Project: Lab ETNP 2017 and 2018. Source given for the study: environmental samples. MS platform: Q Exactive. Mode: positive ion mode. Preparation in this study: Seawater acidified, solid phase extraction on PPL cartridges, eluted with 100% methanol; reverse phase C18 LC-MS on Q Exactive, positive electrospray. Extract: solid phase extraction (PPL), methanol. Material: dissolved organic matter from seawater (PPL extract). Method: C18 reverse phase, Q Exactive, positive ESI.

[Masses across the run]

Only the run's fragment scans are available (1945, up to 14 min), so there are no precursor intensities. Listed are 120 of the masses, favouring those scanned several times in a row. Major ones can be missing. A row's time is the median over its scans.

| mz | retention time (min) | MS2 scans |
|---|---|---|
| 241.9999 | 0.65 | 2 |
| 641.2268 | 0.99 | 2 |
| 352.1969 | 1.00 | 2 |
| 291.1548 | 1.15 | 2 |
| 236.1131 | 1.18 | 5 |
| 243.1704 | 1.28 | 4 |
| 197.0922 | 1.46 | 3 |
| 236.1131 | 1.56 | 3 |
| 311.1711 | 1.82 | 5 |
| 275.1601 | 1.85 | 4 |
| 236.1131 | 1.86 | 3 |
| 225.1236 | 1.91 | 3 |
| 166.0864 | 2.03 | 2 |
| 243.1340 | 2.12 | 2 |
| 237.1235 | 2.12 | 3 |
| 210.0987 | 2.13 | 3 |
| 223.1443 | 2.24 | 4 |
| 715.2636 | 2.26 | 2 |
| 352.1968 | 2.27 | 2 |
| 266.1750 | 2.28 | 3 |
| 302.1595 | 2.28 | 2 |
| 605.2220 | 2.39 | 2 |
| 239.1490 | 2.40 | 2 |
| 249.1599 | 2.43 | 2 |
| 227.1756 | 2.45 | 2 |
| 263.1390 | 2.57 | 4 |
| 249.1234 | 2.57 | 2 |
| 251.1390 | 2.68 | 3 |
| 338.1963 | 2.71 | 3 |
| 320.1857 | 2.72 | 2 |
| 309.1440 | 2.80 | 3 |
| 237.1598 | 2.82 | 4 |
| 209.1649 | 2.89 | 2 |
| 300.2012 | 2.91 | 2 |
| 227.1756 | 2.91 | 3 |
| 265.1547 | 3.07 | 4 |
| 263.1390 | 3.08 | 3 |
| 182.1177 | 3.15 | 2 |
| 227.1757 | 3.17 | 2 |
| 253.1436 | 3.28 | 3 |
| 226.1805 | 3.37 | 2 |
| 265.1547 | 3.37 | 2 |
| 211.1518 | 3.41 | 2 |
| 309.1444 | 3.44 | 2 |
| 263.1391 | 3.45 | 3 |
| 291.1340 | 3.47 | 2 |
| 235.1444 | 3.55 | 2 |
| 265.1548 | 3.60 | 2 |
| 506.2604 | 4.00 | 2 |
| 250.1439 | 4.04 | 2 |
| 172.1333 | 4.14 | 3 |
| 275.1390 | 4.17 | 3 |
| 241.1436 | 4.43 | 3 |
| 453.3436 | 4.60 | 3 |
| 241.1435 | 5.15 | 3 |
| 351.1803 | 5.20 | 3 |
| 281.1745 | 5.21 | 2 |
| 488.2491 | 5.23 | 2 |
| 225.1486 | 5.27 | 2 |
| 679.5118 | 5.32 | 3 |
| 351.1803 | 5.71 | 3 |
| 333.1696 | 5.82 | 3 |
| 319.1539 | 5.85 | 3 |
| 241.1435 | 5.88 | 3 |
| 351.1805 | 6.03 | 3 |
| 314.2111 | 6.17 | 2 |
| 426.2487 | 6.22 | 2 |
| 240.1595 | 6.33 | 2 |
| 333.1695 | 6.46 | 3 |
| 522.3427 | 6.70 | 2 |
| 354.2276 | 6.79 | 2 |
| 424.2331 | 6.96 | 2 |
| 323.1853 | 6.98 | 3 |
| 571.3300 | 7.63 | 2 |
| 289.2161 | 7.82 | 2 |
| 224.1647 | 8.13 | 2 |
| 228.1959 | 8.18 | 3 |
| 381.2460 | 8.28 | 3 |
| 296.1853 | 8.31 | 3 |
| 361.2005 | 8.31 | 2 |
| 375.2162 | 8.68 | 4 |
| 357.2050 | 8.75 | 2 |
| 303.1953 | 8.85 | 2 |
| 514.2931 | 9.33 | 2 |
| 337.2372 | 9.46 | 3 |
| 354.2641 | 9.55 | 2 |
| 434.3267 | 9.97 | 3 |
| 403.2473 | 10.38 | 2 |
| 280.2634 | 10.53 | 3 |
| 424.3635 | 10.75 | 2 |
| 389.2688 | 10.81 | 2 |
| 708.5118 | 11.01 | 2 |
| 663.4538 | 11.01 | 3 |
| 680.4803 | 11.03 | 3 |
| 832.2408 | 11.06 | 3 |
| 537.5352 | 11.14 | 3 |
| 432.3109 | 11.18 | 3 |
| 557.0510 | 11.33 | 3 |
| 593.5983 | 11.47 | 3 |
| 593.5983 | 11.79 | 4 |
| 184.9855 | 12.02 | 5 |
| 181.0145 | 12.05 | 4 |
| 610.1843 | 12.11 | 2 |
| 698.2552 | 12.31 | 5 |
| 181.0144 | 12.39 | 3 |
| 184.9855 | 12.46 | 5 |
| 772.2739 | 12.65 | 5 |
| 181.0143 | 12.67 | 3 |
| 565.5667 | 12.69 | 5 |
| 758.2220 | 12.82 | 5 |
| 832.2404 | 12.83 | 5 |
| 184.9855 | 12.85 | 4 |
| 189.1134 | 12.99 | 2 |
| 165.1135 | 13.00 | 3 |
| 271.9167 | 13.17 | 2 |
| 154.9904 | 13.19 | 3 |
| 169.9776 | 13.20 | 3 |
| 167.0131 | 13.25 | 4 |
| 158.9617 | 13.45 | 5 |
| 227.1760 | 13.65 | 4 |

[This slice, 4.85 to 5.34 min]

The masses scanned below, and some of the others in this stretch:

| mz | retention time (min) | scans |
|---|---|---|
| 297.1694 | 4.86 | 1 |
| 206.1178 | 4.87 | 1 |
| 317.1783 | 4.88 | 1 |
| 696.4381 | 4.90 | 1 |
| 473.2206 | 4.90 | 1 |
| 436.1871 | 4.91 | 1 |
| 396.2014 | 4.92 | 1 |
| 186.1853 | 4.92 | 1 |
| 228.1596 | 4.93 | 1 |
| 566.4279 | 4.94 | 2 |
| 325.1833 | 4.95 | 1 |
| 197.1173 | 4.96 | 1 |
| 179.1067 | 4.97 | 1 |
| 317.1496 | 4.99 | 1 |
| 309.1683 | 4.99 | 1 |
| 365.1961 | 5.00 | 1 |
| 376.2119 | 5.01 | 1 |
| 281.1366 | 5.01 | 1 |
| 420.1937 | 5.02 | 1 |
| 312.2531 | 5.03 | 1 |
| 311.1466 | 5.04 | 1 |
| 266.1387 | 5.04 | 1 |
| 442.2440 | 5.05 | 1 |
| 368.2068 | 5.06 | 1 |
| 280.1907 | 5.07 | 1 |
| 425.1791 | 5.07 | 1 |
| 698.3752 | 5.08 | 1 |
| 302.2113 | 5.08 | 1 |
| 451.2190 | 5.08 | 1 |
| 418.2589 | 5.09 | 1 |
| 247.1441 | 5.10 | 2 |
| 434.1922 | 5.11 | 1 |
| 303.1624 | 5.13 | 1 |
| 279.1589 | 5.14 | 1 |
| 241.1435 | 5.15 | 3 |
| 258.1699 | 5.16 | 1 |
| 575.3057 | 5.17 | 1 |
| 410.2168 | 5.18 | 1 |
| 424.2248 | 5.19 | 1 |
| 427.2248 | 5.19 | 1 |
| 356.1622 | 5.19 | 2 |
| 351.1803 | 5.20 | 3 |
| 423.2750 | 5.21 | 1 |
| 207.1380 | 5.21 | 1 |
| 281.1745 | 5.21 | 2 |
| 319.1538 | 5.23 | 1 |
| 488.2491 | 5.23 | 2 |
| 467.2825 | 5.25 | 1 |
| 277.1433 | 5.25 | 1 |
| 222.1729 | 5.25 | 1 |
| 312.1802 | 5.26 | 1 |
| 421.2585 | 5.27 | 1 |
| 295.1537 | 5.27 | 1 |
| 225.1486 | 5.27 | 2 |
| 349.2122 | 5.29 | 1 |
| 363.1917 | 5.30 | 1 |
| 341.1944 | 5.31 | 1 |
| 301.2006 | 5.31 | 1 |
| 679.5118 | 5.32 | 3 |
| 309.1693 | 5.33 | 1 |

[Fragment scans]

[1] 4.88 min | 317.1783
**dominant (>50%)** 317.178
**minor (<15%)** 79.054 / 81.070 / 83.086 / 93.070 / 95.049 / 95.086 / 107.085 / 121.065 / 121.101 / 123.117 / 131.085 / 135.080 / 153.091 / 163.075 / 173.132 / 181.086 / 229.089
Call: Ranked ion formulas (unconfirmed): C16H29O4S+ 0.51. Top candidate: [M+H]+ of C16H28O4S. Assuming C16H29O4S+: assigned product ions: 229.089 C11H17O3S+, 181.086 C10H13O3+, 173.132 C13H17+, 163.075 C10H11O2+, 153.091 C9H13O2+, 135.080 C9H11O+, 131.085 C10H11+, 123.117 C9H15+, 121.065 C8H9O+, 107.085 C8H11+, 95.086 C7H11+, 95.049 C6H7O+, 93.070 C7H9+, 83.086 C6H11+, 81.070 C6H9+, 79.054 C6H7+. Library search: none.

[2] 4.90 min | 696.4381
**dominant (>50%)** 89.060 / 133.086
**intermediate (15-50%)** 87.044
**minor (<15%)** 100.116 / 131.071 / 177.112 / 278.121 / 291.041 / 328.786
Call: [M+NH4]+ of C30H62O16, probably HO-PEG15-OH, OCCOCCOCCOCCOCCOCCOCCOCCOCCOCCOCCOCCOCCOCCOCCO. Likely class: Organooxygen compounds.
Chance of each structure for C30H62O16 [M+NH4]+:
HO-PEG15-OH, OCCOCCOCCOCCOCCOCCOCCOCCOCCOCCOCCOCCOCCOCCOCCO, p=0.89
other, p=0.11
Annotated peaks:
87.044: C4H7O2+
89.060: C4H9O2+
177.112: C8H17O4+

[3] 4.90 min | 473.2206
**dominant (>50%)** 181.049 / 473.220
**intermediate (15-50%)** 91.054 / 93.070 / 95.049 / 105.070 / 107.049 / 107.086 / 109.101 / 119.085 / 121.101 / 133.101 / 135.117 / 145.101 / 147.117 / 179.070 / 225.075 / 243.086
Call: Ranked ion formulas (unconfirmed): C23H37O8S+ 0.81. Assuming C23H37O8S+: peaks explained: 243.086 C11H15O6+, 225.075 C11H13O5+, 181.049 C9H9O4+, 179.070 C10H11O3+, 147.117 C11H15+, 135.117 C10H15+, 119.085 C9H11+, 109.101 C8H13+, 107.086 C8H11+, 107.049 C7H7O+, 105.070 C8H9+, 95.049 C6H7O+, 93.070 C7H9+, 91.054 C7H7+. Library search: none.

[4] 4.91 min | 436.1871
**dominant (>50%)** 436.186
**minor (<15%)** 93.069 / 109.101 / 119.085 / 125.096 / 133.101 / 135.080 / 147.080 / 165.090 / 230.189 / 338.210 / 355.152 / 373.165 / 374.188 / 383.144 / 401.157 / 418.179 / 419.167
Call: Neutral losses: H3PO4 to 338.210. By mass alone: 119.085 C9H11+, 109.101 C8H13+, 93.069 C7H9+. No formula scored well. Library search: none.

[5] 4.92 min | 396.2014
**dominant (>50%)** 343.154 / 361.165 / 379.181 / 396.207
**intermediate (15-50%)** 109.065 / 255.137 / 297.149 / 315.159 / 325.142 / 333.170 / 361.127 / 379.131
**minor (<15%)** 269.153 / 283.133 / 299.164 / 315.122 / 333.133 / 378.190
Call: Neutral losses: H2O to 378.190, H2O + NH3 to 361.165. By mass alone: 109.065 C7H9O+. No formula scored well. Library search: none.

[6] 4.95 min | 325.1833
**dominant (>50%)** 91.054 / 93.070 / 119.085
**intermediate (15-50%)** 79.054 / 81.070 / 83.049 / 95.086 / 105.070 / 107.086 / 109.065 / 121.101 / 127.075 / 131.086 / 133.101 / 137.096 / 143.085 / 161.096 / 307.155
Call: Ranked ion formulas (unconfirmed): C18H29O3S+ 0.65. Assuming C18H29O3S+: assigned ions: 161.096 C11H13O+, 143.085 C11H11+, 137.096 C9H13O+, 131.086 C10H11+, 127.075 C7H11O2+, 119.085 C9H11+, 109.065 C7H9O+, 107.086 C8H11+, 105.070 C8H9+, 95.086 C7H11+, 93.070 C7H9+, 91.054 C7H7+, 83.049 C5H7O+, 81.070 C6H9+, 79.054 C6H7+. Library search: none.

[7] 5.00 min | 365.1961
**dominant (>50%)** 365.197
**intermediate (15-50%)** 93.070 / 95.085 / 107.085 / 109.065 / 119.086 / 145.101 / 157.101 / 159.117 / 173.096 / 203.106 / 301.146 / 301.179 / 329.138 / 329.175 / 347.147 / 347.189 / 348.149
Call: Ion C20H29O6+, likely [M+H]+ of C20H28O6; structure open.
Annotated peaks:
93.070: C7H9+
95.085: C7H11+
107.085: C8H11+
109.065: C7H9O+
119.086: C9H11+
157.101: C12H13+
173.096: C12H13O+
203.106: C13H15O2+
301.179: C19H25O3+ (loss of CH2O2 + H2O)
329.175: C20H25O4+ (loss of 2 H2O)
365.197: C20H29O6+ precursor

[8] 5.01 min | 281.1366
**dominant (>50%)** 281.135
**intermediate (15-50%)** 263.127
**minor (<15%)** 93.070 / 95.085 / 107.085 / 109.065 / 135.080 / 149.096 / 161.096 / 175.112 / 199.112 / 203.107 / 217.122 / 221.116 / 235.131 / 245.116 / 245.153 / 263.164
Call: Neutral losses: 2 H2O to 245.116, CH2O2 to 235.131, C2H4O2 to 221.116. By mass alone: 149.096 C10H13O+, 109.065 C7H9O+, 107.085 C8H11+, 95.085 C7H11+, 93.070 C7H9+. No formula scored well. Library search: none.

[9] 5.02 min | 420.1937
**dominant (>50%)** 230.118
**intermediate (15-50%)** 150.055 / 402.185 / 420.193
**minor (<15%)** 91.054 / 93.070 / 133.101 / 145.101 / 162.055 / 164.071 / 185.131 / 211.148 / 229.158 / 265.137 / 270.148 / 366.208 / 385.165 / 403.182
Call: By mass alone: 93.070 C7H9+, 91.054 C7H7+. No formula scored well. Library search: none.

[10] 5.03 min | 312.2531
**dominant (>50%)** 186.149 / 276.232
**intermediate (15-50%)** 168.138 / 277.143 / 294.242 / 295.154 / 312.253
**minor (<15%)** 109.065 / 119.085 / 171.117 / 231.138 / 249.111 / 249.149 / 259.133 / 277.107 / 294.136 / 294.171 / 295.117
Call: Ion C18H34NO3+, likely [M+H]+ of C18H33NO3; structure open.
Annotated peaks:
109.065: C7H9O+
119.085: C9H11+
168.138: C10H18NO+
171.117: C13H15+
186.149: C10H20NO2+
276.232: C18H30NO+ (loss of 2 H2O)
294.242: C18H32NO2+ (loss of H2O)
312.253: C18H34NO3+ precursor

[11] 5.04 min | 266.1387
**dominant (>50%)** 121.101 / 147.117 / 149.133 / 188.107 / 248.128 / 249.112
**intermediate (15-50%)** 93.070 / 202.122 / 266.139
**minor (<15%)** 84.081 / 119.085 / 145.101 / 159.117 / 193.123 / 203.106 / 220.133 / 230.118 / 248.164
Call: The ion is C14H20NO4+.
Annotated peaks:
84.081: C5H10N+
93.070: C7H9+
119.085: C9H11+
147.117: C11H15+
149.133: C11H17+
188.107: C12H14NO+ (loss of C2H6O3)
193.123: C12H17O2+ (loss of C2H3NO2)
202.122: C13H16NO+ (loss of CH2O2 + H2O)
203.106: C13H15O2+ (loss of CH5NO2)
220.133: C13H18NO2+ (loss of CH2O2)
230.118: C14H16NO2+ (loss of 2 H2O)
248.128: C14H18NO3+ (loss of H2O)
249.112: C14H17O4+ (loss of NH3)
266.139: C14H20NO4+ precursor

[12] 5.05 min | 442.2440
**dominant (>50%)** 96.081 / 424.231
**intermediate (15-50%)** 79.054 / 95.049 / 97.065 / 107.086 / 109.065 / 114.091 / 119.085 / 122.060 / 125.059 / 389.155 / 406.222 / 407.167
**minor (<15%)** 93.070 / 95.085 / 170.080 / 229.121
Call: The ion is C22H36NO8+.
Annotated peaks:
79.054: C6H7+
93.070: C7H9+
95.049: C6H7O+
95.085: C7H11+
96.081: C6H10N+
97.065: C6H9O+
107.086: C8H11+
109.065: C7H9O+
114.091: C6H12NO+
119.085: C9H11+
122.060: C7H8NO+
125.059: C7H9O2+
170.080: C8H12NO3+
406.222: C22H32NO6+ (loss of 2 H2O)

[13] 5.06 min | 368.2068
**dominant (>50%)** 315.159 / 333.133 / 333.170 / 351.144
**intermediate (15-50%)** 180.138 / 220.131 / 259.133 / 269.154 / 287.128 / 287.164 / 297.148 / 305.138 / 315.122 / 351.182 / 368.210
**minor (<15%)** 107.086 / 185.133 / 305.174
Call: The ion is C19H30NO6+.
Annotated peaks:
107.086: C8H11+
180.138: C11H18NO+
185.133: C14H17+
259.133: C16H19O3+
269.154: C18H21O2+
287.128: C17H19O4+
287.164: C18H23O3+
297.148: C19H21O3+
305.138: C17H21O5+
305.174: C18H25O4+ (loss of CH5NO2)
315.159: C19H23O4+ (loss of 2 H2O + NH3)
333.170: C19H25O5+ (loss of H2O + NH3)
351.182: C19H27O6+ (loss of NH3)
368.210: C19H30NO6+ precursor

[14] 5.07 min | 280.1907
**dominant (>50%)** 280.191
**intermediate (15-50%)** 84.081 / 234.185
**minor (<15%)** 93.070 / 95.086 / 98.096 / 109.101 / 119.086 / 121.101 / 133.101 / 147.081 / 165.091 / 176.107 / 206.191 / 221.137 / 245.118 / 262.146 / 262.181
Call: The ion is C16H26NO3+.
Annotated peaks:
84.081: C5H10N+
93.070: C7H9+
95.086: C7H11+
98.096: C6H12N+
109.101: C8H13+
119.086: C9H11+
147.081: C10H11O+
165.091: C10H13O2+
176.107: C11H14NO+
206.191: C14H24N+ (loss of C2H2O3)
234.185: C15H24NO+ (loss of CH2O2)
262.181: C16H24NO2+ (loss of H2O)
280.191: C16H26NO3+ precursor

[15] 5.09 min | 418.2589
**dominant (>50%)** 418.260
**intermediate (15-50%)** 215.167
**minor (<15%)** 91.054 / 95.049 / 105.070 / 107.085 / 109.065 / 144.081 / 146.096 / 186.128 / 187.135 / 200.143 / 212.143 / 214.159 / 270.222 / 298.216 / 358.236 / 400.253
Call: Ion C24H36NO5+, likely [M+H]+ of C24H35NO5; structure open.
Annotated peaks:
91.054: C7H7+
95.049: C6H7O+
105.070: C8H9+
107.085: C8H11+
109.065: C7H9O+
144.081: C10H10N+
146.096: C10H12N+
186.128: C13H16N+
200.143: C14H18N+
212.143: C15H18N+
214.159: C15H20N+
215.167: C15H21N+•
270.222: C19H28N+
298.216: C20H28NO+
358.236: C22H32NO3+ (loss of C2H4O2)
418.260: C24H36NO5+ precursor

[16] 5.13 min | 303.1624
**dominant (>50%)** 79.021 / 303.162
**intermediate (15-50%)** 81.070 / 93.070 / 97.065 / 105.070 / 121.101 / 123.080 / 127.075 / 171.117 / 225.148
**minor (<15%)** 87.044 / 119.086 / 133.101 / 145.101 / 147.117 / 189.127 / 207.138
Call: Level 4: C15H27O4S+.
Annotated peaks:
79.021: C2H7OS+
81.070: C6H9+
87.044: C4H7O2+
93.070: C7H9+
97.065: C6H9O+
105.070: C8H9+
119.086: C9H11+
123.080: C8H11O+
127.075: C7H11O2+
147.117: C11H15+
171.117: C13H15+
189.127: C13H17O+
207.138: C13H19O2+
225.148: C13H21O3+ (loss of C2H6OS)
303.162: C15H27O4S+ precursor

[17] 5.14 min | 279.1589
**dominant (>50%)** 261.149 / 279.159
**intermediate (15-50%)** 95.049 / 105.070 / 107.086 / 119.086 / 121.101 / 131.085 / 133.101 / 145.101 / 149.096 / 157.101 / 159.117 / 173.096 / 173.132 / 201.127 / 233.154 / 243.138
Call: The ion is C16H23O4+.
Annotated peaks:
95.049: C6H7O+
105.070: C8H9+
107.086: C8H11+
119.086: C9H11+
131.085: C10H11+
149.096: C10H13O+
157.101: C12H13+
173.096: C12H13O+
173.132: C13H17+
201.127: C14H17O+ (loss of C2H6O3)
233.154: C15H21O2+ (loss of CH2O2)
243.138: C16H19O2+ (loss of 2 H2O)
261.149: C16H21O3+ (loss of H2O)
279.159: C16H23O4+ precursor

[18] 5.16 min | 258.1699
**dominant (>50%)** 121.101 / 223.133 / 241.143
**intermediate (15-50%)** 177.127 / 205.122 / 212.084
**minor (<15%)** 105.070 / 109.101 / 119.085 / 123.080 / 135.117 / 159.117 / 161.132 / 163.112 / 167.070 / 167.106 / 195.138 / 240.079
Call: Ion C13H24NO4+, likely [M+NH4]+ of C13H20O4; structure open.
Annotated peaks:
105.070: C8H9+
109.101: C8H13+
119.085: C9H11+
123.080: C8H11O+
135.117: C10H15+
161.132: C12H17+
163.112: C11H15O+
167.106: C10H15O2+ (loss of C3H9NO2)
177.127: C12H17O+
195.138: C12H19O2+ (loss of CH5NO2)
205.122: C13H17O2+ (loss of 2 H2O + NH3)
223.133: C13H19O3+ (loss of H2O + NH3)
241.143: C13H21O4+ (loss of NH3)

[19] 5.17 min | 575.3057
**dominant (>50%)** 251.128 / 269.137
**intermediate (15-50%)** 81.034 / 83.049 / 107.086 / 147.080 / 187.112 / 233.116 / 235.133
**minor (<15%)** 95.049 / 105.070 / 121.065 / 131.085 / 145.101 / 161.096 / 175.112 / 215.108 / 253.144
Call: Ion formula probably C28H47O12+.
Annotated peaks:
81.034: C5H5O+
83.049: C5H7O+
95.049: C6H7O+
105.070: C8H9+
107.086: C8H11+
121.065: C8H9O+
131.085: C10H11+
147.080: C10H11O+
161.096: C11H13O+
175.112: C12H15O+
187.112: C13H15O+
235.133: C14H19O3+
251.128: C14H19O4+
253.144: C14H21O4+
269.137: C14H21O5+

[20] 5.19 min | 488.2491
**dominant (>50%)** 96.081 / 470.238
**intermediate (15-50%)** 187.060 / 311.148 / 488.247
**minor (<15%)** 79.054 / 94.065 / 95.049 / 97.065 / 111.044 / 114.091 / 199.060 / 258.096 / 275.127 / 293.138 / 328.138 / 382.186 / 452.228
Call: The ion is C23H38NO10+.
Annotated peaks:
79.054: C6H7+
94.065: C6H8N+
95.049: C6H7O+
96.081: C6H10N+
97.065: C6H9O+
111.044: C6H7O2+
114.091: C6H12NO+
187.060: C8H11O5+
199.060: C9H11O5+
258.096: C11H16NO6+
293.138: C16H21O5+
311.148: C16H23O6+
328.138: C15H22NO7+
382.186: C19H28NO7+
452.228: C23H34NO8+ (loss of 2 H2O)
470.238: C23H36NO9+ (loss of H2O)
488.247: C23H38NO10+ precursor

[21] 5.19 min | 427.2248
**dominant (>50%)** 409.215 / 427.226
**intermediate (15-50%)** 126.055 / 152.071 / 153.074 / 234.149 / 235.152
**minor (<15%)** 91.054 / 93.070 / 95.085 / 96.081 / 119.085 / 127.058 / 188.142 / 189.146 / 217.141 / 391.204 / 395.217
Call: Neutral losses: H2O to 409.215, 2 H2O to 391.204. By mass alone: 152.071 C8H10NO2+, 126.055 C6H8NO2+, 96.081 C6H10N+, 95.085 C7H11+, 93.070 C7H9+, 91.054 C7H7+. No formula scored well. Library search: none.

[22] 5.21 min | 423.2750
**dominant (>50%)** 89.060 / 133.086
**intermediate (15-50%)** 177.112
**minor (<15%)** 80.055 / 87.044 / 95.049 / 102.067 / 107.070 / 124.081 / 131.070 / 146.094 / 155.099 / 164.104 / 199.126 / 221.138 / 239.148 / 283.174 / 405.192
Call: C24H39O6+ fits the precursor's mass; [M+H]+ of C24H38O6. Structure not assigned.
Annotated peaks:
87.044: C4H7O2+

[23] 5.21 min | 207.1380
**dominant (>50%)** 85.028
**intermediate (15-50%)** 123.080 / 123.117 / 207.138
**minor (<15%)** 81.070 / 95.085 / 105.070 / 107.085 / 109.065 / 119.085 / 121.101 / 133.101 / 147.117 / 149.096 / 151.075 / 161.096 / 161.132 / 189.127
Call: The ion is C13H19O2+.
Annotated peaks:
81.070: C6H9+
85.028: C4H5O2+
95.085: C7H11+
105.070: C8H9+
107.085: C8H11+
109.065: C7H9O+ (loss of C6H10O)
119.085: C9H11+ (loss of C4H8O2)
123.080: C8H11O+ (loss of C5H8O)
123.117: C9H15+ (loss of C4H4O2)
147.117: C11H15+ (loss of C2H4O2)
149.096: C10H13O+ (loss of C3H6O)
151.075: C9H11O2+ (loss of C4H8)
161.096: C11H13O+ (loss of C2H6O)
161.132: C12H17+ (loss of CH2O2)
189.127: C13H17O+ (loss of H2O)
207.138: C13H19O2+ precursor

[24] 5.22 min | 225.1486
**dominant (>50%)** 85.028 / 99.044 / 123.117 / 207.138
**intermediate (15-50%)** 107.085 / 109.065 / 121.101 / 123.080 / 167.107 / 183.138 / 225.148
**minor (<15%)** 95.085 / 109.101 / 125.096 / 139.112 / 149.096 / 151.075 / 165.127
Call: The ion is C13H21O3+.
Annotated peaks:
85.028: C4H5O2+
95.085: C7H11+
99.044: C5H7O2+
107.085: C8H11+
109.065: C7H9O+
109.101: C8H13+
123.080: C8H11O+
123.117: C9H15+
125.096: C8H13O+
139.112: C9H15O+ (loss of C4H6O2)
149.096: C10H13O+ (loss of C3H8O2)
151.075: C9H11O2+ (loss of C4H10O)
165.127: C11H17O+ (loss of C2H4O2)
167.107: C10H15O2+ (loss of C3H6O)
183.138: C11H19O2+ (loss of C2H2O)
207.138: C13H19O2+ (loss of H2O)
225.148: C13H21O3+ precursor

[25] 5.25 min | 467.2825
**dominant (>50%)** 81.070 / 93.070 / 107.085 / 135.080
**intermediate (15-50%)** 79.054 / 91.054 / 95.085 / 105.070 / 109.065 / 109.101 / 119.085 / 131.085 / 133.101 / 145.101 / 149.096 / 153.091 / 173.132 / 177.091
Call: Ranked ion formulas (unconfirmed): C26H43O5S+ 0.50. Assuming C26H43O5S+: peaks explained: 177.091 C11H13O2+, 173.132 C13H17+, 153.091 C9H13O2+, 149.096 C10H13O+, 135.080 C9H11O+, 131.085 C10H11+, 119.085 C9H11+, 109.101 C8H13+, 109.065 C7H9O+, 107.085 C8H11+, 105.070 C8H9+, 95.085 C7H11+, 93.070 C7H9+, 91.054 C7H7+, 81.070 C6H9+, 79.054 C6H7+. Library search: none.

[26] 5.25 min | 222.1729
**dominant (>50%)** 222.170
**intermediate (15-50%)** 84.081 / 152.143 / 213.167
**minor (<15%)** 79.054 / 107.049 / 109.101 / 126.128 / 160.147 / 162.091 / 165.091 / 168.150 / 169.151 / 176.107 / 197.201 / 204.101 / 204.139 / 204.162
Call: Neutral losses: H2O to 204.162. By mass alone: 168.150 C9H18N3+, 152.143 C10H18N+. No formula scored well. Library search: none.

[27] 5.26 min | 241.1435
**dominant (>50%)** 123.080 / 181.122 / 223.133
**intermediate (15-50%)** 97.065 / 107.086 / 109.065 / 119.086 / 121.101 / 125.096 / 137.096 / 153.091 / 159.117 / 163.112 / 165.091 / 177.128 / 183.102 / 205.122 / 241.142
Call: Elutes with scan 18, and the two masses fit one molecule, C13H20O4, as [M+NH4]+ there and [M+H]+ here. So this ion is probably C13H21O4+.
Annotated peaks:
97.065: C6H9O+
107.086: C8H11+
109.065: C7H9O+
119.086: C9H11+
123.080: C8H11O+
125.096: C8H13O+
137.096: C9H13O+
153.091: C9H13O2+ (loss of C4H8O2)
163.112: C11H15O+ (loss of C2H6O3)
165.091: C10H13O2+ (loss of C3H8O2)
177.128: C12H17O+ (loss of CH2O2 + H2O)
181.122: C11H17O2+ (loss of C2H4O2)
183.102: C10H15O3+ (loss of C3H6O)
205.122: C13H17O2+ (loss of 2 H2O)
223.133: C13H19O3+ (loss of H2O)
241.142: C13H21O4+ precursor

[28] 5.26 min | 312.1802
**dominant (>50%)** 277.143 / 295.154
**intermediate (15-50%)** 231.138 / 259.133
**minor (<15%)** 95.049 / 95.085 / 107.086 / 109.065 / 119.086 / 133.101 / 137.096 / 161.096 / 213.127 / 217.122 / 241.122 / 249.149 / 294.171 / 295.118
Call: Ion C16H26NO5+, likely [M+NH4]+ of C16H22O5; structure open.
Annotated peaks:
95.049: C6H7O+
95.085: C7H11+
107.086: C8H11+
109.065: C7H9O+
119.086: C9H11+
137.096: C9H13O+
161.096: C11H13O+
213.127: C15H17O+
217.122: C14H17O2+
231.138: C15H19O2+
241.122: C16H17O2+
249.149: C15H21O3+ (loss of CH5NO2)
259.133: C16H19O3+ (loss of 2 H2O + NH3)
277.143: C16H21O4+ (loss of H2O + NH3)
294.171: C16H24NO4+ (loss of H2O)
295.154: C16H23O5+ (loss of NH3)

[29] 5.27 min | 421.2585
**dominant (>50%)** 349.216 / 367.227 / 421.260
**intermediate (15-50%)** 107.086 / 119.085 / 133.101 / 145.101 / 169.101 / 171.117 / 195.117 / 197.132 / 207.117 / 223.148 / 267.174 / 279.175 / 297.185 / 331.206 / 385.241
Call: Ion C24H37O6+, likely [M+H]+ of C24H36O6; structure open. Likely class: Steroids and steroid derivatives.
Annotated peaks:
107.086: C8H11+
119.085: C9H11+
169.101: C13H13+
171.117: C13H15+
195.117: C15H15+
197.132: C15H17+
207.117: C16H15+
223.148: C17H19+
331.206: C24H27O+
349.216: C24H29O2+
367.227: C24H31O3+ (loss of 3 H2O)
421.260: C24H37O6+ precursor

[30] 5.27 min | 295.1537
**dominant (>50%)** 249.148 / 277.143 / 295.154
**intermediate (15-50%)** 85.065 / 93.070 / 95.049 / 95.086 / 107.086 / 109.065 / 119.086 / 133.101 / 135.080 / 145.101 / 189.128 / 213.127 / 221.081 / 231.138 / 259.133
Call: Elutes with scan 28, and together they fit one molecule, C16H22O5, as [M+NH4]+ there and [M+H]+ here. The ion is then C16H23O5+.
Annotated peaks:
85.065: C5H9O+
93.070: C7H9+
95.049: C6H7O+
95.086: C7H11+
107.086: C8H11+
109.065: C7H9O+
119.086: C9H11+
135.080: C9H11O+
189.128: C13H17O+
213.127: C15H17O+
221.081: C12H13O4+ (loss of C4H10O)
231.138: C15H19O2+ (loss of CH2O2 + H2O)
249.148: C15H21O3+ (loss of CH2O2)
259.133: C16H19O3+ (loss of 2 H2O)
277.143: C16H21O4+ (loss of H2O)
295.154: C16H23O5+ precursor

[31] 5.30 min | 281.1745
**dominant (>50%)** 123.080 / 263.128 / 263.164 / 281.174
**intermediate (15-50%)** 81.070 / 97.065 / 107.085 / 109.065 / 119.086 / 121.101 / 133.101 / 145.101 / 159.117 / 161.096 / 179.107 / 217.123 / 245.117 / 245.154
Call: The ion is C16H25O4+.
Annotated peaks:
81.070: C6H9+
97.065: C6H9O+
107.085: C8H11+
109.065: C7H9O+
119.086: C9H11+
123.080: C8H11O+
161.096: C11H13O+
179.107: C11H15O2+
217.123: C14H17O2+
245.154: C16H21O2+ (loss of 2 H2O)
263.164: C16H23O3+ (loss of H2O)
281.174: C16H25O4+ precursor

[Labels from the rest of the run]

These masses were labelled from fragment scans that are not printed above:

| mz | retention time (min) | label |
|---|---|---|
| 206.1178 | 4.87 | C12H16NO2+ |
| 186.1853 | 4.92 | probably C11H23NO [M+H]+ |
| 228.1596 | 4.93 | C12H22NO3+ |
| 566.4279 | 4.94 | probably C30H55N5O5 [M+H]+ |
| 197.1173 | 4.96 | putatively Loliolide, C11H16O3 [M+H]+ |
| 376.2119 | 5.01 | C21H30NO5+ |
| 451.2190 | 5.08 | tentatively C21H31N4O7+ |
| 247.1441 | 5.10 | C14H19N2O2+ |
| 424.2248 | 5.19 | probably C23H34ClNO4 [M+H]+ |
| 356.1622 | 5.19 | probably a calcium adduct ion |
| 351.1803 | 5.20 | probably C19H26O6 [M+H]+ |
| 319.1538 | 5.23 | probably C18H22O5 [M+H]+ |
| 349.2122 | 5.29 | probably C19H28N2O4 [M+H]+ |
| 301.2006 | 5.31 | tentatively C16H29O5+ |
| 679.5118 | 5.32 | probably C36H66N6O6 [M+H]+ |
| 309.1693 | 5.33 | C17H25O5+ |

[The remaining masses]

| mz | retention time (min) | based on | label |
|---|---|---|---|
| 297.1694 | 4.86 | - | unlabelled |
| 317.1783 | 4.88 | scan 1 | unlabelled |
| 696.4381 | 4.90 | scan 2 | likely HO-PEG15-OH, C30H62O16 [M+NH4]+, usually a lab contaminant |
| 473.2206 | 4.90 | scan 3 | unlabelled |
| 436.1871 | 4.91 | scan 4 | unlabelled |
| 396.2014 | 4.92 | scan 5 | unlabelled |
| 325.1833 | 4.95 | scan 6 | unlabelled |
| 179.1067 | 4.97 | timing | probably [M+H-H2O]+ of the molecule that gives 197.1173 (putatively Loliolide) |
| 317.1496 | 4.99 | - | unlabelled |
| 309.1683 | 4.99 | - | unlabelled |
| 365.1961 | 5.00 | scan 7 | probably C20H28O6 [M+H]+ |
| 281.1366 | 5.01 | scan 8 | unlabelled |
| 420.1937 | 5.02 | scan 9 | unlabelled |
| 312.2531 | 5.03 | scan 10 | probably C18H33NO3 [M+H]+ |
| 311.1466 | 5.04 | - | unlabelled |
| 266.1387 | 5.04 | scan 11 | C14H20NO4+ |
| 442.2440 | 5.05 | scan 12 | C22H36NO8+ |
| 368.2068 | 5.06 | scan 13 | C19H30NO6+ |
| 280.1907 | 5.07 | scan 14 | C16H26NO3+ |
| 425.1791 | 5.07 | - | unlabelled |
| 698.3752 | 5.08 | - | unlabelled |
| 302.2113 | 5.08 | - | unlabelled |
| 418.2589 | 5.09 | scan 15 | probably C24H35NO5 [M+H]+ |
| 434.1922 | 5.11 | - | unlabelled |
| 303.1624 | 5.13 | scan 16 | C15H27O4S+ |
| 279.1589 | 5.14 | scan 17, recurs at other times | C16H23O4+ (perhaps background, or a peak's tail) |
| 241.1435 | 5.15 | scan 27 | probably C13H20O4 [M+H]+ |
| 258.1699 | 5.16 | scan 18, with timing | probably [M+NH4]+ of the molecule that gives 241.1435 (C13H20O4) |
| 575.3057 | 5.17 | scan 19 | tentatively C28H47O12+ |
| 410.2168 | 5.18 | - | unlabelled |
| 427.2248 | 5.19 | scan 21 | unlabelled |
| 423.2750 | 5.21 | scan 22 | probably C24H38O6 [M+H]+ |
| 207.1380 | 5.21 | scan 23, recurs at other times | C13H19O2+ (perhaps background, or a peak's tail) |
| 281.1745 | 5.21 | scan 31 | C16H25O4+ |
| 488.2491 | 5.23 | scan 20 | C23H38NO10+ |
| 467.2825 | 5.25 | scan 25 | unlabelled |
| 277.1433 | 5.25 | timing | probably [M+H-H2O]+ of the molecule that gives 312.1802 (C16H22O5) |
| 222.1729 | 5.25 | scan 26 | unlabelled |
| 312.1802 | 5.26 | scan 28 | probably C16H22O5 [M+NH4]+ |
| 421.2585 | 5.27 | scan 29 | probably C24H36O6 [M+H]+ |
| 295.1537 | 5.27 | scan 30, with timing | probably [M+H]+ of the molecule that gives 312.1802 (C16H22O5) |
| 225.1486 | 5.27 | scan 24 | C13H21O3+ |
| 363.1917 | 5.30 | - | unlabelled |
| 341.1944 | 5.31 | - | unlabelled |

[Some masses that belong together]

- At 4.96 min, 2 masses probably come from one molecule, putatively Loliolide (C11H16O3): 197.1173 [M+H]+ and 179.1067 [M+H-H2O]+.
- At 5.15 min, 2 masses probably come from one molecule, C13H20O4: 241.1435 [M+H]+ and 258.1699 [M+NH4]+.
- At 5.26 min, 3 masses probably come from one molecule, C16H22O5: 312.1802 [M+NH4]+, 295.1537 [M+H]+ and 277.1433 [M+H-H2O]+.